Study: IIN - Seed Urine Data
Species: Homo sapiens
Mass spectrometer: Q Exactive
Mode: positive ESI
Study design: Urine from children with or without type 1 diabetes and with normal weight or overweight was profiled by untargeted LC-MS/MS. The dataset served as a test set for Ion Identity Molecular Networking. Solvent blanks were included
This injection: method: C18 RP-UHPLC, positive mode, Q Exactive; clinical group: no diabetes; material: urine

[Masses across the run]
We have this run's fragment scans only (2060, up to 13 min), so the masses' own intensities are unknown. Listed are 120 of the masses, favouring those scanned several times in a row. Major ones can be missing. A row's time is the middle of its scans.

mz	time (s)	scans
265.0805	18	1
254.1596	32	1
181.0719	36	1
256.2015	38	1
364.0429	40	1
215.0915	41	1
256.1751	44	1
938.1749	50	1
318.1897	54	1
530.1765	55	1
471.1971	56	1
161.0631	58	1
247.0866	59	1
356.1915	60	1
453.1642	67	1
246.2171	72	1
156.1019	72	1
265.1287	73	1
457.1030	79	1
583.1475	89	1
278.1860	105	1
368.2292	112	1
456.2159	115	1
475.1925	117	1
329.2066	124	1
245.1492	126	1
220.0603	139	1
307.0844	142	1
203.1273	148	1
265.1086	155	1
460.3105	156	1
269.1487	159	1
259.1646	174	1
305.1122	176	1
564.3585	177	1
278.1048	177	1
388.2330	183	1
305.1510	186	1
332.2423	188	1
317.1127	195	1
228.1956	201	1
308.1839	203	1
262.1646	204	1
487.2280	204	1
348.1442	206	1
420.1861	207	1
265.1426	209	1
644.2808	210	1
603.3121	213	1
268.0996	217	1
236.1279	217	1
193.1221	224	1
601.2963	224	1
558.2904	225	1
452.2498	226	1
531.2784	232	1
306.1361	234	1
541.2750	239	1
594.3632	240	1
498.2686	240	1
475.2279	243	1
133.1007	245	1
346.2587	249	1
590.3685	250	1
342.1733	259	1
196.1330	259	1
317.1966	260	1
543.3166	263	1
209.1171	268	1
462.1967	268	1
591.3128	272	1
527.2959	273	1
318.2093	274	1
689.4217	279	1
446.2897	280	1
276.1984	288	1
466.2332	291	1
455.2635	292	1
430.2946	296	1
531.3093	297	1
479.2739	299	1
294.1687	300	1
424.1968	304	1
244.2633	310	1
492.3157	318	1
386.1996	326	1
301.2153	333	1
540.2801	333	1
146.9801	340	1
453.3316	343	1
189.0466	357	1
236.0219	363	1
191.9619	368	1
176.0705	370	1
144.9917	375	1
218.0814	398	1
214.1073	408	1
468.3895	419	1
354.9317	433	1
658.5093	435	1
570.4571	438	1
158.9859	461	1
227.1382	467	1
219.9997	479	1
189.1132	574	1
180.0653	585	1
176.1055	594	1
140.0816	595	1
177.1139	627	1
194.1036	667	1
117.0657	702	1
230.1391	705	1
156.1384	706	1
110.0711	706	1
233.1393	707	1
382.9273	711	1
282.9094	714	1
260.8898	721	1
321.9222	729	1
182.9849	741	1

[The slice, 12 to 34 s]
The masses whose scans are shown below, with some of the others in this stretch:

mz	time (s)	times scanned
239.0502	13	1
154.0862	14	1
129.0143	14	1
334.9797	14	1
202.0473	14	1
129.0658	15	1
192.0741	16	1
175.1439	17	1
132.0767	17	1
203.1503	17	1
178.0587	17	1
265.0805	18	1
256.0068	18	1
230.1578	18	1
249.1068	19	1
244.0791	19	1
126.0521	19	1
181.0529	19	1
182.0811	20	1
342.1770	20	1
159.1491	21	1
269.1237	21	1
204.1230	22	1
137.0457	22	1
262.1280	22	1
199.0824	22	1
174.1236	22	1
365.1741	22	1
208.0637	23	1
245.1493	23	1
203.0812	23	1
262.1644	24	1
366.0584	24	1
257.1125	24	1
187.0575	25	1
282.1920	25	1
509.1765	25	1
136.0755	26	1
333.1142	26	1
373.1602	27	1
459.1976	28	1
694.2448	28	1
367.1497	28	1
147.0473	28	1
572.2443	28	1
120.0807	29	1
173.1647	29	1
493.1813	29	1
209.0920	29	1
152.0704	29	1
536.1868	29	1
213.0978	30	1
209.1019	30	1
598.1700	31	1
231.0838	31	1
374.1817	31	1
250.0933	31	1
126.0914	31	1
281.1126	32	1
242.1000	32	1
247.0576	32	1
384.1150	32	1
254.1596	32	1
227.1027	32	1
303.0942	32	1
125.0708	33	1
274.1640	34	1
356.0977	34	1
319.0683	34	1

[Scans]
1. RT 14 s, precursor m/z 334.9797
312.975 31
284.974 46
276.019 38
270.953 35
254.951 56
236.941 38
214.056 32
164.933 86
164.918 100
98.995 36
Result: Reads as inorganic or metal-containing ion. (p = 0.80)

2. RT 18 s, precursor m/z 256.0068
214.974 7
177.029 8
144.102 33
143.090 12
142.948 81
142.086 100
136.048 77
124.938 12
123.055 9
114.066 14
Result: Formula: undetermined. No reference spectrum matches.

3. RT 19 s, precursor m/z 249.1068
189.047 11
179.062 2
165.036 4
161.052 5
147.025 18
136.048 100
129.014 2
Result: Ion formula probably C8H14N6NaO2+. (p = 0.71).
Assigned peaks:
- 136.048 C4H7N3NaO+

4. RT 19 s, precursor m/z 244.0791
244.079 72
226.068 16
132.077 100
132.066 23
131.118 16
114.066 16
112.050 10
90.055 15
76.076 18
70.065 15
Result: The ion is C8H15NNaO6+. A better scan would help confirm this.

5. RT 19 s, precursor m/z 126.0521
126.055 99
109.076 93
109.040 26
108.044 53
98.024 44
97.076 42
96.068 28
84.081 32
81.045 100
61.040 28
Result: C6H8NO2+; most likely C6H7NO2 as [M+H]+. No structure assigned.

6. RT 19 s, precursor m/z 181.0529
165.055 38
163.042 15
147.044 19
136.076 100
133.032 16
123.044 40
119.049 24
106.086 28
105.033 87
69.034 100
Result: Ion formula probably C6H13O4S+. This spectrum alone may not be enough to confirm it. Some main peaks are unassigned, so the spectrum may be mixed.

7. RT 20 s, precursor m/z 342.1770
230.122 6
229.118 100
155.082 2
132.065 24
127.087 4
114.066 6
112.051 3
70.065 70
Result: Ion formula probably C14H24N5O5+. (p = 0.57).
Assigned peaks:
- 70.065 C4H8N+
- 114.066 C4H8N3O+
- 132.065 C5H10NO3+
- 229.118 C10H17N2O4+

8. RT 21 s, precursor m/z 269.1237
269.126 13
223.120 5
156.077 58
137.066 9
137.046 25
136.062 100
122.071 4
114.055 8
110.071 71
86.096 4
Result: Ion formula probably C11H17N4O4+. (p = 0.89).
Assigned peaks:
- 86.096 C5H12N+
- 110.071 C5H8N3+
- 114.055 C5H8NO2+
- 122.071 C6H8N3+
- 137.046 C5H5N4O+
- 156.077 C6H10N3O2+
- 223.120 C10H15N4O2+ loss of CH2O2
- 269.126 C11H17N4O4+ (precursor)

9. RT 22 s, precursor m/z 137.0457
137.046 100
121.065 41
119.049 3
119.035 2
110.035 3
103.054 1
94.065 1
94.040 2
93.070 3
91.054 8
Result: The ion is C5H5N4O+.

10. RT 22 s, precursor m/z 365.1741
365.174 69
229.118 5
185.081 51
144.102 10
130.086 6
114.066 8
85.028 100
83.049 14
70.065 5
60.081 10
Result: C15H29N2O6S+; most likely C15H28N2O6S as [M+H]+. No structure assigned. (p = 0.71).
Assigned peaks:
- 60.081 C3H10N+
- 70.065 C4H8N+
- 83.049 C5H7O+
- 85.028 C4H5O2+
- 130.086 C6H12NO2+
- 144.102 C7H14NO2+
- 185.081 C9H13O4+
- 229.118 C10H17N2O4+
- 365.174 C15H29N2O6S+ (precursor)
Candidates for C15H28N2O6S [M+H]+, with the chance of each:
- 12% CC(SCC(N)C(=O)O)C(C)C(=O)OC(CC(=O)[O-])C[N+](C)(C)C (in silico)
- 88% none of these

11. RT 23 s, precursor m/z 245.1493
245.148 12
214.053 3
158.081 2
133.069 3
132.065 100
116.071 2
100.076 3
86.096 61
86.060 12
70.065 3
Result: [M+H]+ of C11H20N2O4; a weak lead is CC(C)CC(N)C(=O)N1CC(O)CC1C(=O)O or something close to it. (p = 0.70). Class: Carboxylic acids and derivatives.
Assigned peaks:
- 86.060 C4H8NO+
- 86.096 C5H12N+
- 132.065 C5H10NO3+
- 245.148 C11H21N2O4+ (precursor)

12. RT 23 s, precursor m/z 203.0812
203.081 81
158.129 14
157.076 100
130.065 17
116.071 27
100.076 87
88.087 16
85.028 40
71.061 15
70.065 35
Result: The ion is C11H11N2O2+.

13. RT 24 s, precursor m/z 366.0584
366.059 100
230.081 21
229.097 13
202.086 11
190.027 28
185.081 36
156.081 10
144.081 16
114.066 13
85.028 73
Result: Reads as metal adduct ion. (p = 0.52)

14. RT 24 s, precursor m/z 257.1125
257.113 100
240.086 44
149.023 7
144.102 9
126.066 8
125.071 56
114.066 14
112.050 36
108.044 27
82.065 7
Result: C11H17N2O5+; most likely C11H16N2O5 as [M+H]+. No structure assigned. (p = 0.80).
Assigned peaks:
- 82.065 C5H8N+
- 108.044 C6H6NO+
- 125.071 C6H9N2O+
- 144.102 C7H14NO2+
- 149.023 C8H5O3+
- 240.086 C11H14NO5+ loss of NH3
- 257.113 C11H17N2O5+ (precursor)
Candidates for C11H16N2O5 [M+H]+, with the chance of each:
- 45% 1-(beta-Ribofuranosyl)-1,4-dihydronicotinamide, NC(=O)C1=CN(C2OC(CO)C(O)C2O)C=CC1
- 55% none of these

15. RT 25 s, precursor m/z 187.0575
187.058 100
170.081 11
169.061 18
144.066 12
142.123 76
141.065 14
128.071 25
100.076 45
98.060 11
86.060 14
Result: By mass alone: 141.065 C6H9N2O2+. Formula: undetermined. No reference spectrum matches.

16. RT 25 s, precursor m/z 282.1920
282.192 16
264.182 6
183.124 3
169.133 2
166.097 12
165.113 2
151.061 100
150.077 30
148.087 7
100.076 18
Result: Ranked ion formulas (unconfirmed): C13H24N5O2+ 0.85. If right, neutral C13H23N5O2, [M+H]+. Under C13H24N5O2+: fragments: 264.182 C13H22N5O+, 166.097 C8H12N3O+, 151.061 C6H7N4O+, 150.077 C6H8N5+, 148.087 C8H10N3+, 100.076 C5H10NO+. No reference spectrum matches.

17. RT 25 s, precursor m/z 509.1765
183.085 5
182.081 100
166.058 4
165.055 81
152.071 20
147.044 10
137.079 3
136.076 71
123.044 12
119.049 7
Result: By mass alone: 152.071 C8H10NO2+, 136.076 C8H10NO+, 123.044 C7H7O2+. Commonly read as 136.076 (tyrosine immonium), though other structures fit. Ranked ion formulas (unconfirmed): C23H29N2O11+ 0.46. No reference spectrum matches.

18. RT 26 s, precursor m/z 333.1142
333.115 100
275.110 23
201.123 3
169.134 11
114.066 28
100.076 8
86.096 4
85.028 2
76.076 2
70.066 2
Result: By mass alone: 114.066 C4H8N3O+, 100.076 C5H10NO+, 86.096 C5H12N+, 85.028 C4H5O2+, 76.076 C3H10NO+, 70.066 C4H8N+. Formula: undetermined. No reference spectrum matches.

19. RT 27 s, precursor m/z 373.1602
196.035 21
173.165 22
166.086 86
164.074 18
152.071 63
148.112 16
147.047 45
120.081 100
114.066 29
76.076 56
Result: Ion formula probably C16H25N2O8+. Another ion of the same compound would help confirm this. (p = 0.54).
Assigned peaks:
- 76.076 C3H10NO+
- 120.081 C8H10N+
- 148.112 C10H14N+
- 152.071 C8H10NO2+
- 166.086 C9H12NO2+
- 173.165 C9H21N2O+

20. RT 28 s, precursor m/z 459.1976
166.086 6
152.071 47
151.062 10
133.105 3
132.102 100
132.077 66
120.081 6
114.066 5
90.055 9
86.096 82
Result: Ranked ion formulas (unconfirmed): C21H27N6O6+ 0.87. If right, neutral C21H26N6O6, [M+H]+. Under C21H27N6O6+: assigned ions: 166.086 C9H12NO2+, 152.071 C8H10NO2+, 151.062 C6H7N4O+, 132.102 C6H14NO2+, 132.077 C4H10N3O2+, 120.081 C8H10N+, 114.066 C4H8N3O+, 90.055 C3H8NO2+, 86.096 C5H12N+. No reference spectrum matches.

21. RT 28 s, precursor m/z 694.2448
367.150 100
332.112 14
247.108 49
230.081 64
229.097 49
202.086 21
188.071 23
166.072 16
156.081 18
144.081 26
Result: By mass alone: 166.072 C6H8N5O+, 156.081 C11H10N+, 144.081 C10H10N+. Ranked ion formulas (unconfirmed): C31H40N3O15+ 0.09. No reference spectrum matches.

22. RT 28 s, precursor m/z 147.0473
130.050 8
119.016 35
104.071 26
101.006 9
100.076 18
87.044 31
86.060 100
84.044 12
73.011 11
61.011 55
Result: The ion is C6H11O2S+. Another ion of the same compound would help confirm this. Some main peaks are unassigned, so the spectrum may be mixed.

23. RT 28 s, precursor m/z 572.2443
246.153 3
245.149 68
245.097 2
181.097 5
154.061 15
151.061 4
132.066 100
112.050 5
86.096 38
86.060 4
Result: By mass alone: 154.061 C6H8N3O2+, 132.066 C5H10NO3+, 112.050 C4H6N3O+, 86.096 C5H12N+. Commonly read as 86.096 (leucine or isoleucine immonium), though other structures fit. Formula: undetermined. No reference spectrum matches.

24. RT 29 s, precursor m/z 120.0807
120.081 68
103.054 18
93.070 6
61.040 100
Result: The ion is C8H10N+. Possibly formed in the source. Some main peaks are unassigned, so the spectrum may be mixed.

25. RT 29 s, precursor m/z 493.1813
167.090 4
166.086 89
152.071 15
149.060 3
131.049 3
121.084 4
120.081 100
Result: By mass alone: 152.071 C8H10NO2+, 120.081 C8H10N+. Commonly read as 120.081 (phenylalanine immonium), though other structures fit. Formula: undetermined. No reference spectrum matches.

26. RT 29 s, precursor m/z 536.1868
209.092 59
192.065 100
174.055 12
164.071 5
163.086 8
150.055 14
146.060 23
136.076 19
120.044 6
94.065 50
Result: By mass alone: 136.076 C8H10NO+, 94.065 C6H8N+. Commonly read as 136.076 (tyrosine immonium), though other structures fit. Ranked ion formulas (unconfirmed): C24H30N3O11+ 0.10. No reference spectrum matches.

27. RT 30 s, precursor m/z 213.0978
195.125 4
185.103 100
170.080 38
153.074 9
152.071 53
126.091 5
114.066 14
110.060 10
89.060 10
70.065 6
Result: Tentatively CN(C=O)c1c(N)n(C)c(=O)n(C)c1=O (C8H12N4O3, [M+H]+). (p = 0.52).
Assigned peaks:
- 70.065 C4H8N+
- 89.060 C4H9O2+
- 110.060 C6H8NO+
- 114.066 C4H8N3O+ loss of C4H5NO2
- 126.091 C7H12NO+ loss of CHN3O2
- 170.080 C6H10N4O2+•
- 185.103 C7H13N4O2+ loss of CO
Candidates for C8H12N4O3 [M+H]+, with the chance of each:
- 52% CN(C=O)c1c(N)n(C)c(=O)n(C)c1=O
- 48% none of these

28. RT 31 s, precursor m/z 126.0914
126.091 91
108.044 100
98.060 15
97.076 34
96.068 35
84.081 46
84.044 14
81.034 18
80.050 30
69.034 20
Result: The ion is C7H12NO+.

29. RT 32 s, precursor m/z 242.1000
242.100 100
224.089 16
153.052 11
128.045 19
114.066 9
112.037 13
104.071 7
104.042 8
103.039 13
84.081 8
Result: C9H17NNaO5+; most likely C9H17NO5 as [M+Na]+. No structure assigned. (p = 0.94).
Assigned peaks:
- 84.081 C5H10N+
- 103.039 C4H7O3+
- 104.071 C4H10NO2+
- 112.037 C3H7NNaO2+
- 153.052 C6H10NaO3+ loss of C3H7NO2
- 224.089 C9H15NNaO4+ loss of H2O
- 242.100 C9H17NNaO5+ (precursor)
Candidates for C9H17NO5 [M+Na]+, with the chance of each:
- 23% pantothenic acid, CC(C)(CO)C(O)C(=O)NCCC(=O)O
- 77% none of these

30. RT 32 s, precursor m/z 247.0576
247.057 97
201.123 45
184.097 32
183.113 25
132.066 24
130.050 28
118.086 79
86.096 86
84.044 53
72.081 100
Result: By mass alone: 132.066 C5H10NO3+, 130.050 C5H8NO3+, 118.086 C5H12NO2+, 86.096 C5H12N+, 84.044 C4H6NO+, 72.081 C4H10N+. Commonly read as 86.096 (leucine or isoleucine immonium), 84.044 (glutamate or glutamine fragment), though other structures fit. Formula: undetermined. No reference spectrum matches.

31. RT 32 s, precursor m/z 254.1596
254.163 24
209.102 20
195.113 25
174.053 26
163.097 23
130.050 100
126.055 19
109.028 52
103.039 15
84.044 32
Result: Ion formula probably C10H24NO6+. (p = 0.58).
Assigned peaks:
- 84.044 C4H6NO+
- 103.039 C4H7O3+
- 109.028 C6H5O2+
- 126.055 C6H8NO2+
- 130.050 C5H8NO3+
- 163.097 C7H15O4+ loss of C3H9NO2
- 209.102 C8H17O6+ loss of C2H7N

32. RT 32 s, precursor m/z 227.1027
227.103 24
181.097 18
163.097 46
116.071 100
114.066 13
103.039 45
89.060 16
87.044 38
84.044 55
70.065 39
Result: C10H15N2O4+; most likely C10H14N2O4 as [M+H]+. No structure assigned. (p = 0.92).
Assigned peaks:
- 70.065 C4H8N+
- 84.044 C4H6NO+
- 87.044 C4H7O2+
- 89.060 C4H9O2+
- 103.039 C4H7O3+
- 116.071 C5H10NO2+
- 181.097 C9H13N2O2+ loss of CH2O2
- 227.103 C10H15N2O4+ (precursor)

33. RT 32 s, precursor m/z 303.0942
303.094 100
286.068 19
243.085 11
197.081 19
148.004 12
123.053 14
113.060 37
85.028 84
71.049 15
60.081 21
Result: C13H16N2NaO5+; most likely C13H16N2O5 as [M+Na]+. No structure assigned. Another ion of the same compound would help confirm this. (p = 0.93).
Assigned peaks:
- 60.081 C3H10N+
- 71.049 C4H7O+
- 85.028 C4H5O2+
- 113.060 C6H9O2+
- 123.053 C4H8N2NaO+
- 197.081 C10H13O4+
- 286.068 C13H13NNaO5+ loss of NH3
- 303.094 C13H16N2NaO5+ (precursor)

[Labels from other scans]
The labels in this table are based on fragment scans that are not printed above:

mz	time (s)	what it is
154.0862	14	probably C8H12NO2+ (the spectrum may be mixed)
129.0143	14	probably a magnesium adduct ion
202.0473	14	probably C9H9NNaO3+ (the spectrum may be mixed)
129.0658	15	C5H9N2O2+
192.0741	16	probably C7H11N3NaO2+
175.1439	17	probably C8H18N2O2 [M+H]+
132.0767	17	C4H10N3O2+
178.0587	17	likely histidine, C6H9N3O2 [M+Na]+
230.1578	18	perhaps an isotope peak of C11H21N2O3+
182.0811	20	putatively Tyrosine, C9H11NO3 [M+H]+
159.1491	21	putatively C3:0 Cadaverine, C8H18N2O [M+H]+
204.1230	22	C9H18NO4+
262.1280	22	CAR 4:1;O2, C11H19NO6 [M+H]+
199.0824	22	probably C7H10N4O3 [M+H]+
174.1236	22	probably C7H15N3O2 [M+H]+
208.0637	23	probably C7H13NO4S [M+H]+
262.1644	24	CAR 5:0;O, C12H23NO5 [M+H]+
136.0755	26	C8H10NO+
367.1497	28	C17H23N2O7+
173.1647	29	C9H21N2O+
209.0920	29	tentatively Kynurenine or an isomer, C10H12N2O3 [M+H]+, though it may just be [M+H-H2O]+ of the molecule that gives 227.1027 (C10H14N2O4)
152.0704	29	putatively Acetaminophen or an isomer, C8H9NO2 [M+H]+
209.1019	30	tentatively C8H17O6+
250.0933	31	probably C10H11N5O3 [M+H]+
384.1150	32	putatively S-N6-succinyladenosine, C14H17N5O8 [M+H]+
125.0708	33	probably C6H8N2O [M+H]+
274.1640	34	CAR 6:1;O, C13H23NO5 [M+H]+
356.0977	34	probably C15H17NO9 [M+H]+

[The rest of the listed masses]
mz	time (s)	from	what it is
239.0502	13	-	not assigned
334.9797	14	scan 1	probably an inorganic or metal-containing ion
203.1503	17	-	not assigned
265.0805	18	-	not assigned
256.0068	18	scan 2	not assigned
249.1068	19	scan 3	tentatively C8H14N6NaO2+
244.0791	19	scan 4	probably C8H15NNaO6+
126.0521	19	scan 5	probably C6H7NO2 [M+H]+
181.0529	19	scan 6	tentatively C6H13O4S+ (the spectrum may be mixed)
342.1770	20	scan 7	tentatively C14H24N5O5+
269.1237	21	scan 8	tentatively C11H17N4O4+
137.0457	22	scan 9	probably C5H5N4O+
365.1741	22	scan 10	probably C15H28N2O6S [M+H]+
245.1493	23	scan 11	tentatively CC(C)CC(N)C(=O)N1CC(O)CC1C(=O)O or an isomer, C11H20N2O4 [M+H]+
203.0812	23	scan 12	probably C11H11N2O2+
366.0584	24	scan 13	probably a metal adduct ion
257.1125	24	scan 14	probably C11H16N2O5 [M+H]+
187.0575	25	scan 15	not assigned
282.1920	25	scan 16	not assigned
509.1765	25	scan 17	not assigned
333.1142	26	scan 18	not assigned
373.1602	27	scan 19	tentatively C16H25N2O8+
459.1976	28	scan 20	not assigned
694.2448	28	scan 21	not assigned
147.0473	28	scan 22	probably C6H11O2S+ (the spectrum may be mixed)
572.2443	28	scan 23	not assigned
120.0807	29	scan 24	probably C8H10N+ (the spectrum may be mixed)
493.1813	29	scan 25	not assigned
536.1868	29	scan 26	not assigned
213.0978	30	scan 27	tentatively CN(C=O)c1c(N)n(C)c(=O)n(C)c1=O, C8H12N4O3 [M+H]+
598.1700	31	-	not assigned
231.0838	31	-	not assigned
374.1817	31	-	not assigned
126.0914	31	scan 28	probably C7H12NO+
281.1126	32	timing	probably [M+H]+ of the molecule that gives 303.0942 (C13H16N2O5)
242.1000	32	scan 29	probably C9H17NO5 [M+Na]+
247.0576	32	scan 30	not assigned
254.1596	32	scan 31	tentatively C10H24NO6+
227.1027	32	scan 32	probably C10H14N2O4 [M+H]+
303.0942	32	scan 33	probably C13H16N2O5 [M+Na]+
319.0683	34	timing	probably [M+K]+ of the molecule that gives 303.0942 (C13H16N2O5)

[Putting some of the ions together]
- At 32 s, 3 masses probably come from one molecule, C13H16N2O5: 303.0942 [M+Na]+, 281.1126 [M+H]+ and 319.0683 [M+K]+.